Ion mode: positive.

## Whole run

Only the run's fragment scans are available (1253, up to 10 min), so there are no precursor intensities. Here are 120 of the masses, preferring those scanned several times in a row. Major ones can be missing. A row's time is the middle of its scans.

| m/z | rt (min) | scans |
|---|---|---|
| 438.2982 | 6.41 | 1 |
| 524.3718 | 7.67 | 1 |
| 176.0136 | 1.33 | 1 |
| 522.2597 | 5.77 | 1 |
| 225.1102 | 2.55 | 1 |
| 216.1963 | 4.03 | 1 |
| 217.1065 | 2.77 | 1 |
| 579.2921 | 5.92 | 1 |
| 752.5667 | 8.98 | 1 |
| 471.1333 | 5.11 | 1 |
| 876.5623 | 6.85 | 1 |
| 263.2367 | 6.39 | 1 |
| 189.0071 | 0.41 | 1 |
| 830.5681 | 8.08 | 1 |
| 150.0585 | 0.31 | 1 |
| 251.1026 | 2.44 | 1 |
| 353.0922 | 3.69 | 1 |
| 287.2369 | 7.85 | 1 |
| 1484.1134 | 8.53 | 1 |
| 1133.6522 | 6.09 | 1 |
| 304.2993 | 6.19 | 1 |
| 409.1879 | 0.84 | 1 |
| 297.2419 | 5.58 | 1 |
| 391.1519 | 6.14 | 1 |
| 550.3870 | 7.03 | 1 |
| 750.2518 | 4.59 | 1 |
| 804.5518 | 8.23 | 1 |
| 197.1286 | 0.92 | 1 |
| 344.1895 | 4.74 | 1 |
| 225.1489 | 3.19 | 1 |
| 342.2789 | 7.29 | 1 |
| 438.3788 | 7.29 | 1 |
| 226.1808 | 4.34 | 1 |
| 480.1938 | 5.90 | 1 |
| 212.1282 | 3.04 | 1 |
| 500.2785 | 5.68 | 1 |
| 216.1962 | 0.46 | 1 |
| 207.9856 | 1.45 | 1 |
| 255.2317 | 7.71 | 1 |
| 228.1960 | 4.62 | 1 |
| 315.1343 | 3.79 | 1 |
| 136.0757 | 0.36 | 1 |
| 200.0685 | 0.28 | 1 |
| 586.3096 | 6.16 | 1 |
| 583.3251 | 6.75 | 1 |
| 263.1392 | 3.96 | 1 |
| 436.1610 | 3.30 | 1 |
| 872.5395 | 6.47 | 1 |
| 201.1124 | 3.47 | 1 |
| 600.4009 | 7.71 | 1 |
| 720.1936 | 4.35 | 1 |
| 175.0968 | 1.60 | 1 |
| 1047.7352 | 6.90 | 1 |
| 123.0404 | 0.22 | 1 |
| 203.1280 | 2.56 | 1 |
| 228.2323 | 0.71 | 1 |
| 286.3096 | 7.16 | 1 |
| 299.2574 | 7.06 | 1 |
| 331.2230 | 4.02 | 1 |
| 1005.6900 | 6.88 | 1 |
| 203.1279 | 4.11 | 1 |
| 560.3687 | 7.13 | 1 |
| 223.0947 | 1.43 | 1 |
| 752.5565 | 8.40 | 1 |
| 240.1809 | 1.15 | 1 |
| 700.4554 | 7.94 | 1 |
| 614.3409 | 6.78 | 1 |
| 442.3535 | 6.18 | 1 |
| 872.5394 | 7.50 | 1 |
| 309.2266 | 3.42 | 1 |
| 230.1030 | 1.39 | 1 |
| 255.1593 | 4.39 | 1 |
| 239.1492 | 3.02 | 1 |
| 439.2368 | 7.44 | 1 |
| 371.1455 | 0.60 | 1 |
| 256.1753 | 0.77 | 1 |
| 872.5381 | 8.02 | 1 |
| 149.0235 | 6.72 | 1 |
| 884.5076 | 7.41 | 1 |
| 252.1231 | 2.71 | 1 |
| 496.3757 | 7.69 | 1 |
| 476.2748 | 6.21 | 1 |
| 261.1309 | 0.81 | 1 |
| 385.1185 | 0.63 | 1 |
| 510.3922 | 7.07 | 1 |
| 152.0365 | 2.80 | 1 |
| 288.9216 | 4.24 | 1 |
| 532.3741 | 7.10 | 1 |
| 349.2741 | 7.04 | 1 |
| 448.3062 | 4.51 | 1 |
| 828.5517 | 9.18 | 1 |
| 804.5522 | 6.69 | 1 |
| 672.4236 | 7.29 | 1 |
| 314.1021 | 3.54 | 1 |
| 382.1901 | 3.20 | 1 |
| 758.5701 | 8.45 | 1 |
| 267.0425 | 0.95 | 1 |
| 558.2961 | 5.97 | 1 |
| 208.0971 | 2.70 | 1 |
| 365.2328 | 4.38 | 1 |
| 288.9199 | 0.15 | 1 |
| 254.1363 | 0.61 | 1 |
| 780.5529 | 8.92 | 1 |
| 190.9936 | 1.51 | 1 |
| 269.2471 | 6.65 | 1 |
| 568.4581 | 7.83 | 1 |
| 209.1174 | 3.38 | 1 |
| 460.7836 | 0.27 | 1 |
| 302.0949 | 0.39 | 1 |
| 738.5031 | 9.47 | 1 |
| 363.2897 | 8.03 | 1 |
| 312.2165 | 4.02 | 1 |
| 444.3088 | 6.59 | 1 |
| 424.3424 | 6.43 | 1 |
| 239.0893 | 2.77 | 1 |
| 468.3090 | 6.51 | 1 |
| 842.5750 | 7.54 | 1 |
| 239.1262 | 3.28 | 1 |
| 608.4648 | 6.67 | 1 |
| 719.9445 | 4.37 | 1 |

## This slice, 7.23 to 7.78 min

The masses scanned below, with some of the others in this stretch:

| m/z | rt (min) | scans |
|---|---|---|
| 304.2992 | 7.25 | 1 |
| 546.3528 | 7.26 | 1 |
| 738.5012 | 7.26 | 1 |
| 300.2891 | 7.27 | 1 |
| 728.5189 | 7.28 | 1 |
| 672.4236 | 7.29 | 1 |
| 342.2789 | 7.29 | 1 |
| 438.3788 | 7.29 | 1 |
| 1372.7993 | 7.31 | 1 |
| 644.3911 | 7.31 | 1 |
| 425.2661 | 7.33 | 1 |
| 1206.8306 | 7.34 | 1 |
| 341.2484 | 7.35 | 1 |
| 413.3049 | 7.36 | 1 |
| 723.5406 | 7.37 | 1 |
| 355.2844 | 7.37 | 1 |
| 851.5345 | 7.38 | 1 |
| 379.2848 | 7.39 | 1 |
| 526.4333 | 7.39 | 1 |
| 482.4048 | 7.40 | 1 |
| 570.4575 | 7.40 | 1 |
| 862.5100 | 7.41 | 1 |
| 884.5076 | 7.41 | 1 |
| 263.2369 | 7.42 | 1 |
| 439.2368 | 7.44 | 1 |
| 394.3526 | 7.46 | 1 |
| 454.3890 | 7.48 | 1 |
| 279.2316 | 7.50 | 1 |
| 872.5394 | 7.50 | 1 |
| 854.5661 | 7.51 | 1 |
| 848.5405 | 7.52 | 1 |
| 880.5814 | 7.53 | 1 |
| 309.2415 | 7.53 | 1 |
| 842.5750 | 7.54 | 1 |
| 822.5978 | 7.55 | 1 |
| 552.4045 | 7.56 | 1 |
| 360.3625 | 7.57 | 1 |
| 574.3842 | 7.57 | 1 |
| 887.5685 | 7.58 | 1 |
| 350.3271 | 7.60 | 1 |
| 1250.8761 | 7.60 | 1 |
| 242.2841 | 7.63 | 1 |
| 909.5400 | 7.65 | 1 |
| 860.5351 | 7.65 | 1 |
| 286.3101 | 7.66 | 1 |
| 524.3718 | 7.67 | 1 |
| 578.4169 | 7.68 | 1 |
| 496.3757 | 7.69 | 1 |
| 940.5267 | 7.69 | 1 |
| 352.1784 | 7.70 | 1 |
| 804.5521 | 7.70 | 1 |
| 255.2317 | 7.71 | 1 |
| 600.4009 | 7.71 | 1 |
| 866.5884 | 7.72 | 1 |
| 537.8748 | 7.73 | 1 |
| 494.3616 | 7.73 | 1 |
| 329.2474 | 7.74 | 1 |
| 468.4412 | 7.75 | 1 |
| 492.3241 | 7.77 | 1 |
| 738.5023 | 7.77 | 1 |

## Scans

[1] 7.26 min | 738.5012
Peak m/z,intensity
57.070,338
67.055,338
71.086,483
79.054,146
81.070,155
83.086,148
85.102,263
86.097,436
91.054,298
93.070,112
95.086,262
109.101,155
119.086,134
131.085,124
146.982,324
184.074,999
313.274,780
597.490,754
Ion formula probably C39H74NNaO8P+. Likely class: Glycerophospholipids. This ion alone may not settle the call.
Peaks: 313.274 = C19H37O3+ | 146.982 = C2H5NaO4P+ | 131.085 = C10H11+ | 119.086 = C9H11+ | 109.101 = C8H13+ | 95.086 = C7H11+ | 93.070 = C7H9+ | 91.054 = C7H7+ | 86.097 = C5H12N+ | 85.102 = C6H13+ | 83.086 = C6H11+ | 81.070 = C6H9+ | 79.054 = C6H7+ | 71.086 = C5H11+ | 67.055 = C5H7+ | 57.070 = C4H9+

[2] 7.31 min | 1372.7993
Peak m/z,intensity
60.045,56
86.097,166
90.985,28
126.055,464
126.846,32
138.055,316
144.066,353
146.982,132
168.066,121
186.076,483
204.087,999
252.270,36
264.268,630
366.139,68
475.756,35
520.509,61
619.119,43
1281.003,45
Tentatively CCCCCCCCCCCCCC=CC(O)C(COC1OC(CO)C(OC2OC(CO)C(OC3OC(CO)C(O)C(O)C3NC(C)=O)C(OC3(C(=O)O)CC(O)C(NC(=O)CO)C(C(O)C(O)CO)O3)C2O)C(O)C1O)NC(=O)CCCCCCCCCCCCCCC or a related isomer (C65H117N3O27, [M+H]+). Likely class: Sphingolipids.
Candidates for C65H117N3O27 [M+H]+, with the chance of each: 38% CCCCCCCCCCCCCC=CC(O)C(COC1OC(CO)C(OC2OC(CO)C(OC3OC(CO)C(O)C(O)C3NC(C)=O)C(OC3(C(=O)O)CC(O)C(NC(=O)CO)C(C(O)C(O)CO)O3)C2O)C(O)C1O)NC(=O)CCCCCCCCCCCCCCC | 62% other
Peaks: 366.139 = C14H24NO10+ | 264.268 = C18H34N+ | 204.087 = C8H14NO5+ | 186.076 = C8H12NO4+ | 168.066 = C8H10NO3+ | 144.066 = C6H10NO3+ | 138.055 = C7H8NO2+ | 126.055 = C6H8NO2+ | 86.097 = C5H12N+ | 60.045 = C2H6NO+

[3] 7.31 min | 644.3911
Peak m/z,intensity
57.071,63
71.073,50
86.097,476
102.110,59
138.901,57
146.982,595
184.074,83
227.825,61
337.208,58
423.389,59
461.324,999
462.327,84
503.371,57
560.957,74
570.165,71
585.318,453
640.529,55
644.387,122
Ion formula C31H60NNaO9P+; adduct and structure open. Likely class: Glycerophospholipids.
Peaks: 644.387 = precursor | 585.318 = C28H51NaO9P+ loss of C3H9N | 503.371 = C29H52NaO5+ | 461.324 = C26H46NaO5+ | 146.982 = C2H5NaO4P+ | 86.097 = C5H12N+ | 57.071 = C4H9+

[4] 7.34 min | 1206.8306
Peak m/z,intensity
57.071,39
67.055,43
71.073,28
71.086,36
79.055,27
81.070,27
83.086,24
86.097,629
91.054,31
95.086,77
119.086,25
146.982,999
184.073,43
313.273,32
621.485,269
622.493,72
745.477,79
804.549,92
Fragments with one fitting formula: 95.086 C7H11+, 86.097 C5H12N+.

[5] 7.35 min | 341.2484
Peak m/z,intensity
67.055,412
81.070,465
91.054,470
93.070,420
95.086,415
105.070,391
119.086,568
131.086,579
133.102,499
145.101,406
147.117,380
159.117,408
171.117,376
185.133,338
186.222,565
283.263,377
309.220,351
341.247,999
Fragments with one fitting formula: 171.117 C13H15+, 159.117 C12H15+, 147.117 C11H15+, 145.101 C11H13+, 133.102 C10H13+, 131.086 C10H11+, 119.086 C9H11+, 105.070 C8H9+, 95.086 C7H11+, 93.070 C7H9+, 91.054 C7H7+, 81.070 C6H9+, 67.055 C5H7+. Often a marker: 91.054 (benzyl or tropylium); isomers are possible.

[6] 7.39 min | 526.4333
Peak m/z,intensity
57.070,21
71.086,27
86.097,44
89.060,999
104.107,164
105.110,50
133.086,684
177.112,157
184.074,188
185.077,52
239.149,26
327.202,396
Likely formula C27H56O8 ([M+NH4]+, ion C27H60NO8+). Likely class: Organooxygen compounds.
Candidates for C27H56O8 [M+NH4]+, with the chance of each: 19% CCCCCCCCCCCCCOCCOCCOCCOCCOCCOCCOCCO | 10% CCCCCCCCCCCC(C)OCCOCCOCCOCCOCCOCCOCCO (in silico) | 71% other
Peaks: 327.202 = C14H31O8+

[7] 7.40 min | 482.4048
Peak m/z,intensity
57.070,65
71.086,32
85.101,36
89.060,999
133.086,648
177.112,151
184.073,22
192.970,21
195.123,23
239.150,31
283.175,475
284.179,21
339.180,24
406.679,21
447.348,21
Likely formula C25H52O7 ([M+NH4]+, ion C25H56NO7+). Likely class: Organooxygen compounds.
Candidates for C25H52O7 [M+NH4]+, with the chance of each: 28% CCCCCCCCCCCCCOCCOCCOCCOCCOCCOCCO | 6% CCCCCCCCCCCC(C)OCCOCCOCCOCCOCCOCCO (in silico) | 66% other
Peaks: 283.175 = C12H27O7+ | 57.070 = C4H9+

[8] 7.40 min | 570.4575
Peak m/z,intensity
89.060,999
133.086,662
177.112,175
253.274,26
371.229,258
Likely formula C29H60O9 ([M+NH4]+, ion C29H64NO9+). Likely class: Organooxygen compounds.
Candidates for C29H60O9 [M+NH4]+, with the chance of each: 26% CCCCCCCCCCCC(C)OCCOCCOCCOCCOCCOCCOCCOCCO | 14% CCCCCCCCCCCCCOCCOCCOCCOCCOCCOCCOCCOCCO | 4% CCCCCCCCCCC(CC)OCCOCCOCCOCCOCCOCCOCCOCCO (in silico) | 3% CCCCCCC(CCCCCC)OCCOCCOCCOCCOCCOCCOCCOCCO (in silico) | 53% other
Peaks: 371.229 = C16H35O9+ | 177.112 = C8H17O4+ | 133.086 = C6H13O3+ | 89.060 = C4H9O2+

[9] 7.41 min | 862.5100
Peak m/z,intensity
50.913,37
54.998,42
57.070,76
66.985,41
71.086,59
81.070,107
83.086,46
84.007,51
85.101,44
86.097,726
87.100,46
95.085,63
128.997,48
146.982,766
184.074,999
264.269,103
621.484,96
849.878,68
Fragments with one fitting formula: 95.085 C7H11+, 86.097 C5H12N+, 81.070 C6H9+, 71.086 C5H11+, 57.070 C4H9+.

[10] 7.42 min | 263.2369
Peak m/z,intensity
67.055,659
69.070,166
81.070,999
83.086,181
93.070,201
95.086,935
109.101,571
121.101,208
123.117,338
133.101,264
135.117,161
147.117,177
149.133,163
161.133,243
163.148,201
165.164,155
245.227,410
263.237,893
Ion formula C18H31O+; adduct and structure open. Likely class: Fatty Acyls. Possibly formed in the source.
Peaks: 263.237 = precursor | 245.227 = C18H29+ loss of H2O | 165.164 = C12H21+ loss of C6H10O | 163.148 = C12H19+ | 161.133 = C12H17+ | 149.133 = C11H17+ | 147.117 = C11H15+ | 135.117 = C10H15+ | 133.101 = C10H13+ | 123.117 = C9H15+ | 121.101 = C9H13+ | 109.101 = C8H13+ | 95.086 = C7H11+ | 93.070 = C7H9+ | 83.086 = C6H11+ | 81.070 = C6H9+ | 69.070 = C5H9+ | 67.055 = C5H7+

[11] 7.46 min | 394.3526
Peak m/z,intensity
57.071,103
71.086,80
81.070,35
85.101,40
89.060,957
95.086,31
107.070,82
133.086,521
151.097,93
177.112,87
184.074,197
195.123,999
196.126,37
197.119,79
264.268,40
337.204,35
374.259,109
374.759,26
Likely formula C21H44O5 ([M+NH4]+, ion C21H48NO5+). Likely class: Organooxygen compounds.
Candidates for C21H44O5 [M+NH4]+, with the chance of each: 13% 2-[2-[2-(2-tridecoxyethoxy)ethoxy]ethoxy]ethanol, CCCCCCCCCCCCCOCCOCCOCCOCCO | 6% 2-[2-[2-(2-tridecan-7-yloxyethoxy)ethoxy]ethoxy]ethanol, CCCCCCC(CCCCCC)OCCOCCOCCOCCO | 4% CCCCCCCCCCCC(C)OCCOCCOCCOCCO (in silico) | 77% other
Peaks: 264.268 = C18H34N+ | 195.123 = C8H19O5+ | 151.097 = C6H15O4+ | 107.070 = C4H11O3+ | 71.086 = C5H11+ | 57.071 = C4H9+

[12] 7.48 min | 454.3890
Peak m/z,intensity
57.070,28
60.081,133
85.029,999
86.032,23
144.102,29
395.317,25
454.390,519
[M+H]+ of CAR 20:1, C27H51NO4 (rule-based lipid annotation).
Peaks: 454.390 = precursor | 85.029 = C4H5O2+ | 60.081 = C3H10N+

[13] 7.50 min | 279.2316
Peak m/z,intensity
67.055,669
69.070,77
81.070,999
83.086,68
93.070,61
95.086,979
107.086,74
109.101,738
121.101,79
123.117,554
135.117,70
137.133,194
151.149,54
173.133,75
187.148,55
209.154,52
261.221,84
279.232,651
Ion formula C18H31O2+; adduct and structure open. Likely class: Fatty Acyls.
Peaks: 279.232 = precursor | 261.221 = C18H29O+ loss of H2O | 209.154 = C13H21O2+ loss of C5H10 | 151.149 = C11H19+ | 137.133 = C10H17+ | 135.117 = C10H15+ | 123.117 = C9H15+ | 121.101 = C9H13+ | 109.101 = C8H13+ | 107.086 = C8H11+ | 95.086 = C7H11+ | 93.070 = C7H9+ | 83.086 = C6H11+ | 81.070 = C6H9+ | 69.070 = C5H9+ | 67.055 = C5H7+

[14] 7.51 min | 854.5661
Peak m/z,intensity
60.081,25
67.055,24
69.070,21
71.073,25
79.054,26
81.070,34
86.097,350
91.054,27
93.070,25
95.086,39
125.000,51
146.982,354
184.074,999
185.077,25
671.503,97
Ion formula C48H82NNaO8P+; adduct and structure open. Likely class: Glycerophospholipids. This ion alone may not settle the call.
Peaks: 146.982 = C2H5NaO4P+ | 86.097 = C5H12N+

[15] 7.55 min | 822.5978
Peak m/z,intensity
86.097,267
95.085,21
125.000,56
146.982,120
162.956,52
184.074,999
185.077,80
Ion formula probably C47H85NO8P+.
Peaks: 184.074 = C5H15NO4P+ | 125.000 = C2H6O4P+ | 86.097 = C5H12N+

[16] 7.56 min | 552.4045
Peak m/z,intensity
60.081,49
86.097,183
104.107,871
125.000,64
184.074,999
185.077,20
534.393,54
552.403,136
Fragments are those of a lysophosphatidylcholine. Mass fits LPC 20:0, C28H58NO7P, as [M+H]+. Branching and the place of the chain on the backbone are not determined.
Peaks: 552.403 = precursor | 534.393 = C28H57NO6P+ loss of H2O | 184.074 = C5H15NO4P+ | 125.000 = C2H6O4P+ | 104.107 = C5H14NO+ | 86.097 = C5H12N+ | 60.081 = C3H10N+

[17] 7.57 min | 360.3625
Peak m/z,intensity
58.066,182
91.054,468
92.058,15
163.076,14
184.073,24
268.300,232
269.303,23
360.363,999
Ion formula C25H46N+; adduct and structure open. Likely class: Benzene and substituted derivatives.
Peaks: 360.363 = precursor | 268.300 = C18H38N+ loss of C7H8 | 91.054 = C7H7+ | 58.066 = C3H8N+

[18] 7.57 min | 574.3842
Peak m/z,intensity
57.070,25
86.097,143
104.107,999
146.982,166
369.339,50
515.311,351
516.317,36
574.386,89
Likely formula C28H58NO7P ([M+Na]+, ion C28H58NNaO7P+). Likely class: Glycerophospholipids.
Peaks: 574.386 = precursor | 515.311 = C25H49NaO7P+ loss of C3H9N | 146.982 = C2H5NaO4P+ | 104.107 = C5H14NO+ | 86.097 = C5H12N+

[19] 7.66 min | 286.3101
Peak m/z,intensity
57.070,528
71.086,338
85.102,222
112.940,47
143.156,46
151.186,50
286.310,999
Ion formula C18H40NO+; adduct and structure open.
Peaks: 286.310 = precursor | 85.102 = C6H13+ | 71.086 = C5H11+ | 57.070 = C4H9+

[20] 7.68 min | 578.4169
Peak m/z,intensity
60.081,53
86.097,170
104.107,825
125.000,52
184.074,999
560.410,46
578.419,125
[M+H]+ of LPC 22:1, C30H60NO7P (rule-based lipid annotation).
Peaks: 578.419 = precursor | 560.410 = C30H59NO6P+ loss of H2O | 184.074 = C5H15NO4P+ | 125.000 = C2H6O4P+ | 104.107 = C5H14NO+ | 86.097 = C5H12N+ | 60.081 = C3H10N+

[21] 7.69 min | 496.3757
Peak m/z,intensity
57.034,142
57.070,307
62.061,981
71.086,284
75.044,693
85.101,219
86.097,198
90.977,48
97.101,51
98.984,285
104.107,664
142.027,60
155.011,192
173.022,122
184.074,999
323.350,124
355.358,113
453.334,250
Ion formula C25H55NO6P+; adduct and structure open. Likely class: Glycerophospholipids.
Peaks: 453.334 = C23H50O6P+ loss of C2H5N | 355.358 = C23H47O2+ | 184.074 = C5H15NO4P+ | 173.022 = C3H10O6P+ | 155.011 = C3H8O5P+ | 142.027 = C2H9NO4P+ | 104.107 = C5H14NO+ | 98.984 = H4O4P+ | 97.101 = C7H13+ | 86.097 = C5H12N+ | 85.101 = C6H13+ | 75.044 = C3H7O2+ | 71.086 = C5H11+ | 62.061 = C2H8NO+ | 57.070 = C4H9+ | 57.034 = C3H5O+

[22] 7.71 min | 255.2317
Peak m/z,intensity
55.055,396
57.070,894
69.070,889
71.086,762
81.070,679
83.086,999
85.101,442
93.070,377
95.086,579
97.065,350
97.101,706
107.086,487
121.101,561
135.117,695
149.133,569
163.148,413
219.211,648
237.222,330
Ion formula C16H31O2+; adduct and structure open. Likely class: Fatty Acyls.
Peaks: 237.222 = C16H29O+ loss of H2O | 219.211 = C16H27+ loss of 2 H2O | 135.117 = C10H15+ | 121.101 = C9H13+ | 107.086 = C8H11+ | 97.101 = C7H13+ | 97.065 = C6H9O+ | 95.086 = C7H11+ | 93.070 = C7H9+ | 85.101 = C6H13+ | 83.086 = C6H11+ | 81.070 = C6H9+ | 71.086 = C5H11+ | 69.070 = C5H9+ | 57.070 = C4H9+ | 55.055 = C4H7+

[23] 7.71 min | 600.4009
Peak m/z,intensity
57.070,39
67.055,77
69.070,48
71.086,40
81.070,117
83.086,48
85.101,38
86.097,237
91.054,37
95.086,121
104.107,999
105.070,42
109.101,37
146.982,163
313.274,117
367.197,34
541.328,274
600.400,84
Elutes with scan 20, and together they fit one molecule, C30H60NO7P, as [M+H]+ there and [M+Na]+ here. Lipid LPC 22:1 (C30H60NO7P, [M+Na]+); chains and positions are not fixed.
Peaks: 600.400 = precursor | 541.328 = C27H51NaO7P+ loss of C3H9N | 313.274 = C19H37O3+ | 146.982 = C2H5NaO4P+ | 105.070 = C8H9+ | 104.107 = C5H14NO+ | 95.086 = C7H11+ | 86.097 = C5H12N+ | 83.086 = C6H11+ | 81.070 = C6H9+ | 71.086 = C5H11+ | 69.070 = C5H9+ | 67.055 = C5H7+

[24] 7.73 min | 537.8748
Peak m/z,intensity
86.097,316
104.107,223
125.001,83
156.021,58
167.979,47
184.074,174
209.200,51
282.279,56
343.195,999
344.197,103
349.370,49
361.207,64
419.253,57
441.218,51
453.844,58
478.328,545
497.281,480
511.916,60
Fragments with one fitting formula: 104.107 C5H14NO+, 86.097 C5H12N+. Often a marker: 104.107 (choline); isomers are possible.

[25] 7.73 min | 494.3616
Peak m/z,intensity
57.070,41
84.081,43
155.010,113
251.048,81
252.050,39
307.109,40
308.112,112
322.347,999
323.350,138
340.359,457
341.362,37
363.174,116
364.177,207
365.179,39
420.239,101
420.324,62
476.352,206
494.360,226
Level 3: C25H52NO6P | [M+H]+ | LPE O-20:1 or isomer. Compound class: ether lysophosphatidylethanolamine.
Peaks: 494.360 = precursor | 476.352 = C25H51NO5P+ loss of H2O | 420.324 = C22H47NO4P+ loss of C3H6O2 | 340.359 = C22H46NO+ | 322.347 = C22H44N+ | 155.010 = C3H8O5P+

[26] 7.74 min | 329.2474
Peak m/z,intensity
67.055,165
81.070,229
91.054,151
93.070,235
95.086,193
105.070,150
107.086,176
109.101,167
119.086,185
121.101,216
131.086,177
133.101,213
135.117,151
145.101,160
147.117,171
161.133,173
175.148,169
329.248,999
Ion formula C22H33O2+; adduct and structure open. Likely class: Fatty Acyls.
Peaks: 329.248 = precursor | 175.148 = C13H19+ | 161.133 = C12H17+ | 147.117 = C11H15+ | 145.101 = C11H13+ | 135.117 = C10H15+ | 133.101 = C10H13+ | 131.086 = C10H11+ | 121.101 = C9H13+ | 119.086 = C9H11+ | 109.101 = C8H13+ | 107.086 = C8H11+ | 105.070 = C8H9+ | 95.086 = C7H11+ | 93.070 = C7H9+ | 91.054 = C7H7+ | 81.070 = C6H9+ | 67.055 = C5H7+

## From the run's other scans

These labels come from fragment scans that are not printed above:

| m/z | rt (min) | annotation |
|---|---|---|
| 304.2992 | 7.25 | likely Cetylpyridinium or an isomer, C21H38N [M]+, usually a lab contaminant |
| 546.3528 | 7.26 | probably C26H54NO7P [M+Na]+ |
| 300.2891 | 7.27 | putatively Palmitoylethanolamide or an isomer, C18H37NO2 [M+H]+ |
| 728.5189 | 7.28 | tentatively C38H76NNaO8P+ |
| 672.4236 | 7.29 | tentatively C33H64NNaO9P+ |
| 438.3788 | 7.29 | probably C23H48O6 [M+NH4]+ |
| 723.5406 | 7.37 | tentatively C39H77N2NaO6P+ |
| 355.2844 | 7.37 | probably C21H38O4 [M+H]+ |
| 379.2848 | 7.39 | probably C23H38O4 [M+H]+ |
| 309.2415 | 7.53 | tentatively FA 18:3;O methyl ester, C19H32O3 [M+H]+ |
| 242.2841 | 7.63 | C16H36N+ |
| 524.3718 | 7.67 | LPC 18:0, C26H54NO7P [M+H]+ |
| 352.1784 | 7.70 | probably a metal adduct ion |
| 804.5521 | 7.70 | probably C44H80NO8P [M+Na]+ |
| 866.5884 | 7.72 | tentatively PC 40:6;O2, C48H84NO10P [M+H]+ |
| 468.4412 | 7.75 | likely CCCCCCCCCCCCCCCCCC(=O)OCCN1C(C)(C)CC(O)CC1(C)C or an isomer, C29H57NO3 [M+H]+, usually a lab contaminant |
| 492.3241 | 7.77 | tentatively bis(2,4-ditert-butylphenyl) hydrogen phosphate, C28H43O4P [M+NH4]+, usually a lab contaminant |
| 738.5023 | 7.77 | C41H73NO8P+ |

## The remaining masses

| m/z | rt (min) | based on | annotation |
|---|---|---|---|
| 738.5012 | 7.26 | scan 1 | tentatively C39H74NNaO8P+ |
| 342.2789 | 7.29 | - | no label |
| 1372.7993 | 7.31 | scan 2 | tentatively CCCCCCCCCCCCCC=CC(O)C(COC1OC(CO)C(OC2OC(CO)C(OC3OC(CO)C(O)C(O)C3NC(C)=O)C(OC3(C(=O)O)CC(O)C(NC(=O)CO)C(C(O)C(O)CO)O3)C2O)C(O)C1O)NC(=O)CCCCCCCCCCCCCCC or an isomer, C65H117N3O27 [M+H]+ |
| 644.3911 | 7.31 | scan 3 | C31H60NNaO9P+ |
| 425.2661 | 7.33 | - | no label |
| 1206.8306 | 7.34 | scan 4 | no label |
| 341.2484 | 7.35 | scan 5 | no label |
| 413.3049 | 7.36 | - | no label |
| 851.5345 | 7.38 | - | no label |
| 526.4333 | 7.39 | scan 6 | probably C27H56O8 [M+NH4]+ |
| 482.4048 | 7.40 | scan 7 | probably C25H52O7 [M+NH4]+ |
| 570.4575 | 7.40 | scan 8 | probably C29H60O9 [M+NH4]+ |
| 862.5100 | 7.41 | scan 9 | no label |
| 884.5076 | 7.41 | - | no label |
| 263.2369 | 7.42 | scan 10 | C18H31O+ |
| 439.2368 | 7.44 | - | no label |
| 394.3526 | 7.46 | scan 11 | probably C21H44O5 [M+NH4]+ |
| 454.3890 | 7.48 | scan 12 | CAR 20:1, C27H51NO4 [M+H]+ |
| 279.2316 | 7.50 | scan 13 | C18H31O2+ |
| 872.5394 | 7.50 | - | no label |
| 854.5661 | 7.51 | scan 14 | probably C48H82NNaO8P+ |
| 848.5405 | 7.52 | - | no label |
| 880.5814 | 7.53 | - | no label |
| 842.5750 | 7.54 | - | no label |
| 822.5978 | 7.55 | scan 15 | tentatively C47H85NO8P+ |
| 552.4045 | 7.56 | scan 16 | LPC 20:0, C28H58NO7P [M+H]+ |
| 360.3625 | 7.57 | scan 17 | C25H46N+ |
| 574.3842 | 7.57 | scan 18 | probably C28H58NO7P [M+Na]+ |
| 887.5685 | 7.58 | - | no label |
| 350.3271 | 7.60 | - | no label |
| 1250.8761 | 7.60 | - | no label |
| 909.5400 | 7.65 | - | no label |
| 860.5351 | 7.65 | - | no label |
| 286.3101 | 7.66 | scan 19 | C18H40NO+ |
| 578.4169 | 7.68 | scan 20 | LPC 22:1, C30H60NO7P [M+H]+ |
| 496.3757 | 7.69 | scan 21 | C25H55NO6P+ |
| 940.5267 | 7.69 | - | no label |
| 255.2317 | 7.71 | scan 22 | C16H31O2+ |
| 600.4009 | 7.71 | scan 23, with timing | probably [M+Na]+ of the molecule that gives 578.4169 (LPC 22:1) |
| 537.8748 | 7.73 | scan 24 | no label |
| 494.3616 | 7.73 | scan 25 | tentatively LPE O-20:1 or an isomer, C25H52NO6P [M+H]+ |
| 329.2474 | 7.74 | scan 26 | C22H33O2+ |

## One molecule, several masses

- At 7.68 min, 2 masses probably come from one molecule, LPC 22:1 (C30H60NO7P): 578.4169 [M+H]+ and 600.4009 [M+Na]+.